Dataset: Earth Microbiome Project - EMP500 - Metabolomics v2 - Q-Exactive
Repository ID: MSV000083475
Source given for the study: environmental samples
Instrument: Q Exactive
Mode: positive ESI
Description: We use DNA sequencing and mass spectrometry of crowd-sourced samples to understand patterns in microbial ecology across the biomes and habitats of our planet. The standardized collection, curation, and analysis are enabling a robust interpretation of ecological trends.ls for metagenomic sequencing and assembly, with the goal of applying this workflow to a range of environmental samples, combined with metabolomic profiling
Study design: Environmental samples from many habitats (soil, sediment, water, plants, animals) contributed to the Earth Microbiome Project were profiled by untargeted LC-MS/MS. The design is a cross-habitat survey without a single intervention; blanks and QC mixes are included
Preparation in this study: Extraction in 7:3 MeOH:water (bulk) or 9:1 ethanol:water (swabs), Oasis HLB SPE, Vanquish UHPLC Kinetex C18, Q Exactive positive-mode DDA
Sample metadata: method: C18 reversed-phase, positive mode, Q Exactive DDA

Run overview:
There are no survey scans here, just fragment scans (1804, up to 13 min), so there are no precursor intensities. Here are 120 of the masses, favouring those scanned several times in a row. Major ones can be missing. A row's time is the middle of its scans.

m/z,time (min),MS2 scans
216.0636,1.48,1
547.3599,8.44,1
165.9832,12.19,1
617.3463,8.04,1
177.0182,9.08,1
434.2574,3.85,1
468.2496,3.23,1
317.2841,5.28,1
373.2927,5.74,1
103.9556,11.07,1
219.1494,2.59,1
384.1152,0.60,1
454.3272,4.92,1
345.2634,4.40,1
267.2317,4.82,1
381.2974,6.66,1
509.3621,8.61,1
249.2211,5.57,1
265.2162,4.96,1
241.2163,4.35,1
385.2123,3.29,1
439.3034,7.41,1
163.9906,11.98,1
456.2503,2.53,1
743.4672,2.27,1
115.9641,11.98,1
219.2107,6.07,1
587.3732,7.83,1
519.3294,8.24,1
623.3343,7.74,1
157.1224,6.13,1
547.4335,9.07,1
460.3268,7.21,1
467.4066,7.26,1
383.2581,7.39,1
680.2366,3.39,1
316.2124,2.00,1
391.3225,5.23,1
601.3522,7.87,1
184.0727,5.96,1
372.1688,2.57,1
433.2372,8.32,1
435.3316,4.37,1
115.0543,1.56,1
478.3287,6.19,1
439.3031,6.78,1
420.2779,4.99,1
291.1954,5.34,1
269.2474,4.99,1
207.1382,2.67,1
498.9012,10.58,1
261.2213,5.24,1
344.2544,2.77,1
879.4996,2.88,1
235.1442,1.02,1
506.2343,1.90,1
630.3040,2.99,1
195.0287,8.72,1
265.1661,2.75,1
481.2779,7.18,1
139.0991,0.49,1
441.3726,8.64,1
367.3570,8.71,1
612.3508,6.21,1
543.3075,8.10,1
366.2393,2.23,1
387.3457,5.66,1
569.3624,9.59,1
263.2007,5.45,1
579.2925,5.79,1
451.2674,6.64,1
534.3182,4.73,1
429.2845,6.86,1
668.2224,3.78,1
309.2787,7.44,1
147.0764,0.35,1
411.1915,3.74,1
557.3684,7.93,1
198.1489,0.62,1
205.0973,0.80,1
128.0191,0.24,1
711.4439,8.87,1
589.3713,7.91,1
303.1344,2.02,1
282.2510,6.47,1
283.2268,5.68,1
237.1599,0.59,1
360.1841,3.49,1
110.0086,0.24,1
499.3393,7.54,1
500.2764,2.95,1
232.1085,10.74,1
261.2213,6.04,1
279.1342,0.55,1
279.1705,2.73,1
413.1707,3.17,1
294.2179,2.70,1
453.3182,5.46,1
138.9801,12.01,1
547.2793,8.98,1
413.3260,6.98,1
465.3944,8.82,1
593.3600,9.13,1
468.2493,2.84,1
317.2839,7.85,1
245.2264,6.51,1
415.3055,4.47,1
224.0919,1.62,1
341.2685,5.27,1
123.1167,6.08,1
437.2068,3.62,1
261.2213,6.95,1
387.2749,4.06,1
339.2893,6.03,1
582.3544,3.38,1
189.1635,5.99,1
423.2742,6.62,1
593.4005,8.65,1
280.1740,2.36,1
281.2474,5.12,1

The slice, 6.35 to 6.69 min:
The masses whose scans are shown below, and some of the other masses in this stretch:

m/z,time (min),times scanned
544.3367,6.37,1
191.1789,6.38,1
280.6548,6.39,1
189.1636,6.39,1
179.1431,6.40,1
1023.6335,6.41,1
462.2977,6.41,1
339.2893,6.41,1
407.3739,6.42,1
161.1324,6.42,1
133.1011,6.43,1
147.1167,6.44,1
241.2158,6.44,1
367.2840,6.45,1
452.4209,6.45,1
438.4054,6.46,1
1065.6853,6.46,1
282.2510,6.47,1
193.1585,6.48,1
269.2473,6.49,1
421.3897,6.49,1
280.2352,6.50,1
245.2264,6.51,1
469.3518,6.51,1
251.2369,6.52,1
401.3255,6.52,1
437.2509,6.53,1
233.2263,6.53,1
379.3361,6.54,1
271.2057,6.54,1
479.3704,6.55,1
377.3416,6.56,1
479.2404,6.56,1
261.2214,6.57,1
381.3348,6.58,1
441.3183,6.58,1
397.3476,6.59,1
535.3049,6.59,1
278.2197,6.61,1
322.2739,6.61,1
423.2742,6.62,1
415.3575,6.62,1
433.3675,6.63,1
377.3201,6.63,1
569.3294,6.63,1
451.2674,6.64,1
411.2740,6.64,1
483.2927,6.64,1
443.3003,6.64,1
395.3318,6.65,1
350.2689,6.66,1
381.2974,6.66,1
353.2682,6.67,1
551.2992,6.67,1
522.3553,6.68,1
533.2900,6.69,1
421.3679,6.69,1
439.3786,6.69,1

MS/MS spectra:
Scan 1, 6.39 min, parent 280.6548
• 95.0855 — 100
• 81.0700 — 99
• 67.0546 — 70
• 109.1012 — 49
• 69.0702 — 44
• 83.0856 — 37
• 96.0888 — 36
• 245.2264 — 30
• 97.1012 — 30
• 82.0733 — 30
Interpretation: Low-mass fragments fit 69.0702 C5H9+, 67.0546 C5H7+. No confident formula. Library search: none.

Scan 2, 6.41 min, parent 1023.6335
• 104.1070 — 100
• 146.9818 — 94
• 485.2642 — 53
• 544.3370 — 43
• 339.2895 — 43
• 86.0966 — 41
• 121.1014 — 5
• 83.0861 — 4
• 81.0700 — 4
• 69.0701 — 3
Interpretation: Low-mass fragments fit 104.1070 C5H14NO+, 86.0966 C5H12N+. Often a marker: 104.1070 (choline), 86.0966 (leucine or isoleucine immonium); isomers are possible. No confident formula. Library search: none.

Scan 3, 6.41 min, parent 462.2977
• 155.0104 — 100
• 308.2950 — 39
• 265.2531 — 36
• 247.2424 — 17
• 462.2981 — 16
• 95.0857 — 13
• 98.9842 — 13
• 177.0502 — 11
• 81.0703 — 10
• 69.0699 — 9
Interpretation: Best ion formula, uncertain: C23H45NO6P+. Another ion of the same compound would help confirm this.
Annotated peaks:
  462.2981: precursor
  308.2950: C20H38NO+
  265.2531: C18H33O+
  247.2424: C18H31+
  155.0104: C3H8O5P+
  98.9842: H4O4P+
  95.0857: C7H11+
  81.0703: C6H9+
  69.0699: C5H9+

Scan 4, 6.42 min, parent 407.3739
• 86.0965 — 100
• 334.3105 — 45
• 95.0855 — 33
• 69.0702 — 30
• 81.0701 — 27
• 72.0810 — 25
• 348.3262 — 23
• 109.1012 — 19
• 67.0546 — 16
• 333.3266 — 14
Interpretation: Best ion formula, uncertain: C24H47N4O+.
Annotated peaks:
  348.3262: C23H42NO+ loss of CH5N3
  334.3105: C22H40NO+ loss of C2H7N3
  333.3266: C22H41N2+ loss of C2H6N2O
  109.1012: C8H13+
  95.0855: C7H11+
  86.0965: C5H12N+
  81.0701: C6H9+
  72.0810: C4H10N+
  69.0702: C5H9+
  67.0546: C5H7+

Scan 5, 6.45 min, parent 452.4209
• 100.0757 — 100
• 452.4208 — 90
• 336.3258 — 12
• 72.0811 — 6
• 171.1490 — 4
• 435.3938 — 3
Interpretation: C27H54N3O2+; most likely C27H53N3O2 as [M+H]+. No structure assigned.
Possible structures for C27H53N3O2 [M+H]+ (probability):
  13% CCCCCCCCC=CCCCCCCCC(=O)NCCCCNCCCNC(C)=O (in silico)
  87% other
Annotated peaks:
  452.4208: precursor
  336.3258: C22H42NO+
  100.0757: C5H10NO+
  72.0811: C4H10N+

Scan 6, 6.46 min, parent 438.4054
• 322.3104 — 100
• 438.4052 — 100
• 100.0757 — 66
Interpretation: C26H52N3O2+; most likely C26H51N3O2 as [M+H]+. No structure assigned.
Possible structures for C26H51N3O2 [M+H]+ (probability):
  17% CCCCCCCCC=CCCCCCCCC(=O)NCCCNCCCNC(C)=O (in silico)
  83% other
Annotated peaks:
  438.4052: precursor
  322.3104: C21H40NO+
  100.0757: C5H10NO+

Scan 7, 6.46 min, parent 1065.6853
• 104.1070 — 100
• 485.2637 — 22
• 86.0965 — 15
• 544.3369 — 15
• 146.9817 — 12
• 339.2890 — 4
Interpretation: The ion is C52H104N2NaO14P2+. Class: Glycerophospholipids.
Annotated peaks:
  146.9817: C2H5NaO4P+
  104.1070: C5H14NO+
  86.0965: C5H12N+

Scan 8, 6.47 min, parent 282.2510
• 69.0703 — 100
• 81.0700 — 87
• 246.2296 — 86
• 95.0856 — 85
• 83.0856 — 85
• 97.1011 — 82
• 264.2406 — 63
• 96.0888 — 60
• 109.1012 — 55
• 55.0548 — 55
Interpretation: Best ion formula, uncertain: C18H33O2+. What was isolated is the M+1 isotope of that ion.

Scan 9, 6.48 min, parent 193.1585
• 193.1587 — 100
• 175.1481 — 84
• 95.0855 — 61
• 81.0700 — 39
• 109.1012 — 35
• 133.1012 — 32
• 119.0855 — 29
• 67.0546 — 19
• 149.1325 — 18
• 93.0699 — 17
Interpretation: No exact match. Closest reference: 12-Hydroxy lauric acid, O=C(O)CCCCCCCCCCCO ([M+H-2H2O]+ 181.1587), shifted by +12.0000 (+C). Ion formula C13H21O+.
Annotated peaks:
  193.1587: precursor
  175.1481: C13H19+ loss of H2O
  149.1325: C11H17+ loss of C2H4O
  133.1012: C10H13+ loss of C3H8O
  119.0855: C9H11+ loss of C4H10O
  109.1012: C8H13+ loss of C5H8O
  95.0855: C7H11+ loss of C6H10O
  93.0699: C7H9+
  81.0700: C6H9+
  67.0546: C5H7+

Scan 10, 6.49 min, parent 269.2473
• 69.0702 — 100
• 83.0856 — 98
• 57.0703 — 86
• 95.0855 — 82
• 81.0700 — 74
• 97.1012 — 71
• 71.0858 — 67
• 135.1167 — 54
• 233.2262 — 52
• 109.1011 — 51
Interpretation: The ion is C17H33O2+. Class: Fatty Acyls.
Possible structures for C17H34O3 [M+H-H2O]+ (probability):
  7% methyl 7-hydroxyhexadecanoate, CCCCCCCCCC(O)CCCCCC(=O)OC
  7% methyl 10-hydroxyhexadecanoate, CCCCCCC(O)CCCCCCCCC(=O)OC
  6% methyl 8-hydroxyhexadecanoate, CCCCCCCCC(O)CCCCCCC(=O)OC
  5% methyl 6-hydroxyhexadecanoate, CCCCCCCCCCC(O)CCCCC(=O)OC
  3% methyl 9-hydroxyhexadecanoate, CCCCCCCC(O)CCCCCCCC(=O)OC
  72% other
Annotated peaks:
  233.2262: C17H29+ loss of 2 H2O
  109.1011: C8H13+
  97.1012: C7H13+
  95.0855: C7H11+
  83.0856: C6H11+
  81.0700: C6H9+
  71.0858: C5H11+
  69.0702: C5H9+
  57.0703: C4H9+

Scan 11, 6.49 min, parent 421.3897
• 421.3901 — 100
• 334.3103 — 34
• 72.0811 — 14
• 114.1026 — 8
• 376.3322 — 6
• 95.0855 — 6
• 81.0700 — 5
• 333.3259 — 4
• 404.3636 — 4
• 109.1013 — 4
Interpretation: C25H49N4O+; most likely C25H48N4O as [M+H]+. No structure assigned.
Annotated peaks:
  421.3901: precursor
  404.3636: C25H46N3O+ loss of NH3
  376.3322: C23H42N3O+ loss of C2H7N
  334.3103: C22H40NO+ loss of C3H9N3
  333.3259: C22H41N2+ loss of C3H8N2O
  114.1026: C5H12N3+
  109.1013: C8H13+
  95.0855: C7H11+
  81.0700: C6H9+
  72.0811: C4H10N+

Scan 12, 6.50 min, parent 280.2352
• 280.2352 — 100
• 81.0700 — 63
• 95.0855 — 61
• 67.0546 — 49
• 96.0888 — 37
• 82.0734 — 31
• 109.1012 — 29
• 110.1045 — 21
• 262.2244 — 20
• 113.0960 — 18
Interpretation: The ion is C18H31O2+. Class: Fatty Acyls. What was isolated is the M+1 isotope of that ion.

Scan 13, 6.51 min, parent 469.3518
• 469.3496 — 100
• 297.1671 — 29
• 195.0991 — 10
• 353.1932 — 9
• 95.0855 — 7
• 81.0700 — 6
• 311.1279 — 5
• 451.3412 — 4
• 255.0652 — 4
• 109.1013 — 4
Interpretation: Best ion formula, uncertain: C27H49O6+. A better scan would help confirm this.

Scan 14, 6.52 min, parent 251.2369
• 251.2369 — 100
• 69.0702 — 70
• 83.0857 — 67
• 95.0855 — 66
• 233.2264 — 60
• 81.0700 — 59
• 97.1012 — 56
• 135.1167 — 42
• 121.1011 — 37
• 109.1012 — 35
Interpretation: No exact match. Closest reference: FA 18:1 ([M+H-H2O]+ 265.2526), shifted by -14.0157 (-CH2). Ion formula C17H31O+.
Annotated peaks:
  251.2369: precursor
  233.2264: C17H29+ loss of H2O
  109.1012: C8H13+
  97.1012: C7H13+
  95.0855: C7H11+
  83.0857: C6H11+
  81.0700: C6H9+
  69.0702: C5H9+

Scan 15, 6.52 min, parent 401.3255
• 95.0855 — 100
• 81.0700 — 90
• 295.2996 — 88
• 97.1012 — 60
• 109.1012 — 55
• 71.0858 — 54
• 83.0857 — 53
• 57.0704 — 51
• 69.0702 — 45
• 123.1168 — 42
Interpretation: C23H45O5+; most likely C23H44O5 as [M+H]+. No structure assigned.
Annotated peaks:
  295.2996: C20H39O+
  123.1168: C9H15+
  109.1012: C8H13+
  97.1012: C7H13+
  95.0855: C7H11+
  83.0857: C6H11+
  81.0700: C6H9+
  71.0858: C5H11+
  69.0702: C5H9+
  57.0704: C4H9+

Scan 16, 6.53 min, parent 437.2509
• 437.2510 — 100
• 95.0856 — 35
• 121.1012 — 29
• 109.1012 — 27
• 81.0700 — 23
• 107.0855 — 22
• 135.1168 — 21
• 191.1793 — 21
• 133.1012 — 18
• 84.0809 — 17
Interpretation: Low-mass fragments fit 133.1012 C10H13+, 109.1012 C8H13+, 107.0855 C8H11+, 95.0856 C7H11+, 84.0809 C5H10N+, 81.0700 C6H9+. Often a marker: 84.0809 (lysine or pipecolate immonium); isomers are possible. No confident formula. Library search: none.

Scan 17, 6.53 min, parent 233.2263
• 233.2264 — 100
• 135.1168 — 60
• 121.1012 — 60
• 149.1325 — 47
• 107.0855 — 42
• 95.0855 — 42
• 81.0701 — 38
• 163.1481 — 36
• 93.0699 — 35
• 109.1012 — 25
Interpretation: The ion is C17H29+.
Annotated peaks:
  233.2264: precursor
  163.1481: C12H19+ loss of C5H10
  149.1325: C11H17+ loss of C6H12
  109.1012: C8H13+
  107.0855: C8H11+
  95.0855: C7H11+
  93.0699: C7H9+
  81.0701: C6H9+

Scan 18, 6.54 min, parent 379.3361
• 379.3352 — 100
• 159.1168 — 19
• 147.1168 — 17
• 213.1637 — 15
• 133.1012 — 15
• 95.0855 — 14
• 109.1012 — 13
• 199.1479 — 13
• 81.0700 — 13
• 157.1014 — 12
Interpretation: Best ion formula, uncertain: C28H43+.
Annotated peaks:
  379.3352: precursor
  213.1637: C16H21+
  199.1479: C15H19+
  159.1168: C12H15+
  157.1014: C12H13+
  147.1168: C11H15+
  133.1012: C10H13+
  109.1012: C8H13+
  95.0855: C7H11+
  81.0700: C6H9+

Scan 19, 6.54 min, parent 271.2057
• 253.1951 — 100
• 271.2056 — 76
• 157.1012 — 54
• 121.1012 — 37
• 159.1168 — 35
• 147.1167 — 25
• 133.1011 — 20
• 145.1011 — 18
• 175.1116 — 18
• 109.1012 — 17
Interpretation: The ion is C19H27O+. Class: Steroids and steroid derivatives.
Annotated peaks:
  271.2056: precursor
  253.1951: C19H25+ loss of H2O
  175.1116: C12H15O+ loss of C7H12
  159.1168: C12H15+
  157.1012: C12H13+
  147.1167: C11H15+
  145.1011: C11H13+
  133.1011: C10H13+
  109.1012: C8H13+

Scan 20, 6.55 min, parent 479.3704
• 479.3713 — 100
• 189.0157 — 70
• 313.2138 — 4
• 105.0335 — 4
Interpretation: Ranked ion formulas (unconfirmed): C27H52NaO5+, score 0.18. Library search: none.

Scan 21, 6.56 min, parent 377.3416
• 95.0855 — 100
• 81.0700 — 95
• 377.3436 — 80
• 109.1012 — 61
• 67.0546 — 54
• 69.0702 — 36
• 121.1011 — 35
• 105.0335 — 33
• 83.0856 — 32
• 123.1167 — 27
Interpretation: The ion is C25H45O2+. Class: Fatty Acyls.
Annotated peaks:
  377.3436: precursor
  123.1167: C9H15+
  109.1012: C8H13+
  105.0335: C7H5O+
  95.0855: C7H11+
  83.0856: C6H11+
  81.0700: C6H9+
  69.0702: C5H9+
  67.0546: C5H7+

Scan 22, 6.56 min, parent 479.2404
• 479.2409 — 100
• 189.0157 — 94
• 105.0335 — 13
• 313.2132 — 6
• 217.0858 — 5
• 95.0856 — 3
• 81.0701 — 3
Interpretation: C27H36NaO6+; most likely C27H36O6 as [M+Na]+. No structure assigned.
Annotated peaks:
  479.2409: precursor
  313.2132: C19H30NaO2+
  217.0858: C13H13O3+
  189.0157: C8H6NaO4+
  105.0335: C7H5O+

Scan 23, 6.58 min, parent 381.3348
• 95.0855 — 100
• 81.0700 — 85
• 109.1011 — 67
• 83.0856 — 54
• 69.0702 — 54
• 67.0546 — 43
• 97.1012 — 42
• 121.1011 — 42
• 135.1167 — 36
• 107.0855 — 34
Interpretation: The ion is C24H45O3+. Class: Fatty Acyls.
Annotated peaks:
  109.1011: C8H13+
  107.0855: C8H11+
  97.1012: C7H13+
  95.0855: C7H11+
  83.0856: C6H11+
  81.0700: C6H9+
  69.0702: C5H9+
  67.0546: C5H7+

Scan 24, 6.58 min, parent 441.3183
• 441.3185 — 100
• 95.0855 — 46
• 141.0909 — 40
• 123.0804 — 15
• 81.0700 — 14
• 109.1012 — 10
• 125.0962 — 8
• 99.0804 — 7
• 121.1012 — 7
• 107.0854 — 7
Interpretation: Low-mass fragments fit 141.0909 C8H13O2+, 125.0962 C8H13O+, 123.0804 C8H11O+, 109.1012 C8H13+, 107.0854 C8H11+, 99.0804 C6H11O+, 95.0855 C7H11+, 81.0700 C6H9+. Ranked ion formulas (unconfirmed): C23H46NaO6+, score 0.15. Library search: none.

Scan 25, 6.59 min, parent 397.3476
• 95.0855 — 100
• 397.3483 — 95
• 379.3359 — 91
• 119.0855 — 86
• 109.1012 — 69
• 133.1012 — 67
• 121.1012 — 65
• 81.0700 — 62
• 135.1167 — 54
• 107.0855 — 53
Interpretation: The ion is C28H45O+. Class: Steroids and steroid derivatives.
Annotated peaks:
  397.3483: precursor
  379.3359: C28H43+ loss of H2O
  133.1012: C10H13+
  119.0855: C9H11+
  109.1012: C8H13+
  107.0855: C8H11+
  95.0855: C7H11+
  81.0700: C6H9+

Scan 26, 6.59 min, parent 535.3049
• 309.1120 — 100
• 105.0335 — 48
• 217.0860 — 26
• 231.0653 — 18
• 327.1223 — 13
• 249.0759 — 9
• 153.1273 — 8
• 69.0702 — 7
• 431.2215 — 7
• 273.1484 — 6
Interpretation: The ion is C33H43O6+.
Annotated peaks:
  431.2215: C28H31O4+
  327.1223: C19H19O5+
  309.1120: C19H17O4+
  273.1484: C17H21O3+
  249.0759: C13H13O5+
  231.0653: C13H11O4+
  217.0860: C13H13O3+
  153.1273: C10H17O+
  105.0335: C7H5O+
  69.0702: C5H9+

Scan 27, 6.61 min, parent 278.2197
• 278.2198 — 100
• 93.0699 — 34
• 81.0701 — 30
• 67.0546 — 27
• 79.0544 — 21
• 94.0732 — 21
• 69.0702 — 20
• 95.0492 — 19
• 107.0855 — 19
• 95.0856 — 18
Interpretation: The ion is C18H29O2+. What was isolated is the M+1 isotope of that ion.

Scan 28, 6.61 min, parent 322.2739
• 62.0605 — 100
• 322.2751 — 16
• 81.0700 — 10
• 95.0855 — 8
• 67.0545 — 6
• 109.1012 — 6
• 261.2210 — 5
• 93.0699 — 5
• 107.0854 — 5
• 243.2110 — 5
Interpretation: Tentatively the lipid NAE 18:3 (C20H35NO2, [M+H]+).
Annotated peaks:
  322.2751: precursor
  261.2210: C18H29O+ loss of C2H7NO
  243.2110: C18H27+
  109.1012: C8H13+
  107.0854: C8H11+
  95.0855: C7H11+
  93.0699: C7H9+
  81.0700: C6H9+
  67.0545: C5H7+
  62.0605: C2H8NO+

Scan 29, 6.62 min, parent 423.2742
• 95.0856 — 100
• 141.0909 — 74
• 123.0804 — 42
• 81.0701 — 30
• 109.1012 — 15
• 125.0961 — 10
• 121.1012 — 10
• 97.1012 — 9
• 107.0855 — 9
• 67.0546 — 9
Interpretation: The ion is C24H39O6+.
Annotated peaks:
  141.0909: C8H13O2+
  125.0961: C8H13O+
  123.0804: C8H11O+
  109.1012: C8H13+
  107.0855: C8H11+
  97.1012: C7H13+
  95.0856: C7H11+
  81.0701: C6H9+
  67.0546: C5H7+

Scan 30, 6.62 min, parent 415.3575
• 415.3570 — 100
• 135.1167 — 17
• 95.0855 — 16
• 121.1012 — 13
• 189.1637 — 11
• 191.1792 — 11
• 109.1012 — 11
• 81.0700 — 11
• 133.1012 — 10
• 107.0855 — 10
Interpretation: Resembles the [M+H-H2O]+ spectrum of 24(S)-hydroxycholesterol (CC(C)C(O)CCC(C)C1CCC2C3CC=C4CC(O)CCC4(C)C3CCC12C, m/z 385.3465); the precursor differs by +CH2O. That gives C28H47O2+. The link is tentative.
Annotated peaks:
  415.3570: precursor
  191.1792: C14H23+
  189.1637: C14H21+
  133.1012: C10H13+
  109.1012: C8H13+
  107.0855: C8H11+
  95.0855: C7H11+
  81.0700: C6H9+

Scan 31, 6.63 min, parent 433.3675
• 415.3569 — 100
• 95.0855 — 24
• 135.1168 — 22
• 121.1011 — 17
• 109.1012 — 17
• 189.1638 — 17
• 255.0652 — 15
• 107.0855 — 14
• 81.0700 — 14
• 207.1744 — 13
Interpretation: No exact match. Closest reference: a known compound, CC(=O)OC(C)(C)C1CCC(C)(C2CCC3(C)C2CCC2C4(C)CCC(O)C(C)(C)C4CCC23C)O1 ([M+H]+ 503.4095), shifted by -70.0419 (-C4H6O). So [M+H]+ of C28H48O3. The link is tentative.
Annotated peaks:
  415.3569: C28H47O2+ loss of H2O
  207.1744: C14H23O+
  189.1638: C14H21+
  109.1012: C8H13+
  107.0855: C8H11+
  95.0855: C7H11+
  81.0700: C6H9+

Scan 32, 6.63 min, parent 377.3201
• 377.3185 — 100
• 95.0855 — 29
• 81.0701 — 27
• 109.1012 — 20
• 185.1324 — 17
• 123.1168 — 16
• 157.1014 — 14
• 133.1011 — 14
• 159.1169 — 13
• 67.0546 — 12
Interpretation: The ion is C28H41+. Another ion of the same compound would help confirm this.
Annotated peaks:
  377.3185: precursor
  185.1324: C14H17+
  159.1169: C12H15+
  157.1014: C12H13+
  133.1011: C10H13+
  123.1168: C9H15+
  109.1012: C8H13+
  95.0855: C7H11+
  81.0701: C6H9+
  67.0546: C5H7+

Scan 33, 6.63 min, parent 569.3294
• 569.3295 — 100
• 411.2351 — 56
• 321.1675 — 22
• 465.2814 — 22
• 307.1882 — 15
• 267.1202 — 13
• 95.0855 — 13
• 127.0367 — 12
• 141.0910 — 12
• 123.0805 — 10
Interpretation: Best ion formula, uncertain: C28H50NaO10+. This spectrum alone may not be enough to confirm it.
Annotated peaks:
  569.3295: precursor
  465.2814: C24H42NaO7+
  411.2351: C20H36NaO7+
  321.1675: C16H26NaO5+
  307.1882: C16H28NaO4+
  267.1202: C12H20NaO5+
  141.0910: C8H13O2+
  127.0367: C4H8NaO3+
  123.0805: C8H11O+
  95.0855: C7H11+

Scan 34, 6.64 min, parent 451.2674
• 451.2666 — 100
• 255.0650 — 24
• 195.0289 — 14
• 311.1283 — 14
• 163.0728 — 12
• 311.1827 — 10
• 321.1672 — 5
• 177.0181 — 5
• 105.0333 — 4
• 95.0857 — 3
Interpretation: Low-mass fragments fit 95.0857 C7H11+. No confident formula. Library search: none.

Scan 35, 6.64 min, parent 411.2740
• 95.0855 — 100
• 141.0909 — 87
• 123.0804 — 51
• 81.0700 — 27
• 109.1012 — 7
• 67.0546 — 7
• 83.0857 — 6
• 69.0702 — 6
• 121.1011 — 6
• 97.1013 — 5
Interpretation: Best ion formula, uncertain: C23H39O6+.
Annotated peaks:
  141.0909: C8H13O2+
  123.0804: C8H11O+
  109.1012: C8H13+
  97.1013: C7H13+
  95.0855: C7H11+
  83.0857: C6H11+
  81.0700: C6H9+
  69.0702: C5H9+
  67.0546: C5H7+

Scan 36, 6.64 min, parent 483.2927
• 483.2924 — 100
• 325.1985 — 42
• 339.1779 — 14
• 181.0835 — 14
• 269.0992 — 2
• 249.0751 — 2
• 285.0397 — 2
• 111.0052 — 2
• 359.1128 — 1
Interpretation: C24H44NaO8+; most likely C24H44O8 as [M+Na]+. No structure assigned.
Annotated peaks:
  483.2924: precursor
  339.1779: C16H28NaO6+
  325.1985: C16H30NaO5+
  269.0992: C11H18NaO6+
  181.0835: C8H14NaO3+

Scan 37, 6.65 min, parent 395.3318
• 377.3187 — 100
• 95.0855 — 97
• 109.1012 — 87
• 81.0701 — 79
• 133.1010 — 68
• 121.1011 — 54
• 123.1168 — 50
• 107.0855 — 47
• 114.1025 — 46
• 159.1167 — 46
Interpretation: Low-mass fragments fit 159.1167 C12H15+, 133.1010 C10H13+, 123.1168 C9H15+, 114.1025 C5H12N3+, 109.1012 C8H13+, 107.0855 C8H11+, 95.0855 C7H11+, 81.0701 C6H9+. No confident formula. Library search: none.

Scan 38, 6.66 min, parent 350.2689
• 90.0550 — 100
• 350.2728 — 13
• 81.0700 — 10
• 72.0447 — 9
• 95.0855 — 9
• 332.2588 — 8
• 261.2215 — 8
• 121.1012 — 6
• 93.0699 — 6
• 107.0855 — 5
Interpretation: Tentatively the lipid FA 18:3 amide of alanine (C21H35NO3, [M+H]+).
Annotated peaks:
  350.2728: precursor
  332.2588: C21H34NO2+ loss of H2O
  261.2215: C18H29O+ loss of C3H7NO2
  107.0855: C8H11+
  95.0855: C7H11+
  93.0699: C7H9+
  90.0550: C3H8NO2+
  81.0700: C6H9+
  72.0447: C3H6NO+

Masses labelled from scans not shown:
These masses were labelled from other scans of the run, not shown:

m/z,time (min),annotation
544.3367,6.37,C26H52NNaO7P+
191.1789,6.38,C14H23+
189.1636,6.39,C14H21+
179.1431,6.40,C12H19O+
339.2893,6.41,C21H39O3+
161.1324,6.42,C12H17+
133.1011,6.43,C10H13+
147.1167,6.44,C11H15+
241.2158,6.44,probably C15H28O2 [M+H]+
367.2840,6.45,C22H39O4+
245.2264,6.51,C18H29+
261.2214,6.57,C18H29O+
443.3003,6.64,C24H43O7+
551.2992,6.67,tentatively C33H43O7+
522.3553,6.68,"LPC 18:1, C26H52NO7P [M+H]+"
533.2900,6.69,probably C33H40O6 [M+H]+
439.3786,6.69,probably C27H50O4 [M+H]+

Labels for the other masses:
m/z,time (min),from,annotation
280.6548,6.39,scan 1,unassigned
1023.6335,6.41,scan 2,unassigned
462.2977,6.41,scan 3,tentatively C23H45NO6P+
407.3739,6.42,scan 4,tentatively C24H47N4O+
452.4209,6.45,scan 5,probably C27H53N3O2 [M+H]+
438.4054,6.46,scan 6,probably C26H51N3O2 [M+H]+
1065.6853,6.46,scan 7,C52H104N2NaO14P2+
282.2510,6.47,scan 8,perhaps an isotope peak of C18H33O2+
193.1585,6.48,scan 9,C13H21O+
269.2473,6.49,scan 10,C17H33O2+
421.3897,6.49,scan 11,probably C25H48N4O [M+H]+
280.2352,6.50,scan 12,perhaps an isotope peak of C18H31O2+
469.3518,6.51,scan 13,tentatively C27H49O6+
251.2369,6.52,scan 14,C17H31O+
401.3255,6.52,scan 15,probably C23H44O5 [M+H]+
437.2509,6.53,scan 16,unassigned
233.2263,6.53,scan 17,C17H29+
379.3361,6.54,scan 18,tentatively C28H43+
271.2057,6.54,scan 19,C19H27O+
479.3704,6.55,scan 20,unassigned
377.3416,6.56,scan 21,C25H45O2+
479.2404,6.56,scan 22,probably C27H36O6 [M+Na]+
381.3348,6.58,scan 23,C24H45O3+
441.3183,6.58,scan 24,unassigned
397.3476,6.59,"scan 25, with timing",probably [M+H-2H2O]+ of the molecule that gives 433.3675 (C28H48O3)
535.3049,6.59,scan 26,C33H43O6+
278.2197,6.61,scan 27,perhaps an isotope peak of C18H29O2+
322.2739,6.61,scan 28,"tentatively NAE 18:3, C20H35NO2 [M+H]+"
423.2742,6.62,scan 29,C24H39O6+
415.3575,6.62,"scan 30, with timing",probably [M+H-H2O]+ of the molecule that gives 433.3675 (C28H48O3)
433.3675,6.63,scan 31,probably C28H48O3 [M+H]+
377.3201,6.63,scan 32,probably C28H41+
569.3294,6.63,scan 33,tentatively C28H50NaO10+
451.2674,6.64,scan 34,unassigned
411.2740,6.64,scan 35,tentatively C23H39O6+
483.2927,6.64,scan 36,probably C24H44O8 [M+Na]+
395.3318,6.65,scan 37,unassigned
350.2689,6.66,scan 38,"tentatively FA 18:3 amide of alanine, C21H35NO3 [M+H]+"
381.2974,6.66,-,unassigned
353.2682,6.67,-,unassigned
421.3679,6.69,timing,probably [M+H-H2O]+ of the molecule that gives 439.3786 (C27H50O4)

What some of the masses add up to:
- At 6.63 min, 3 masses probably come from one molecule, C28H48O3: 433.3675 [M+H]+, 415.3575 [M+H-H2O]+ and 397.3476 [M+H-2H2O]+.
- At 6.69 min, 2 masses probably come from one molecule, C27H50O4: 439.3786 [M+H]+ and 421.3679 [M+H-H2O]+.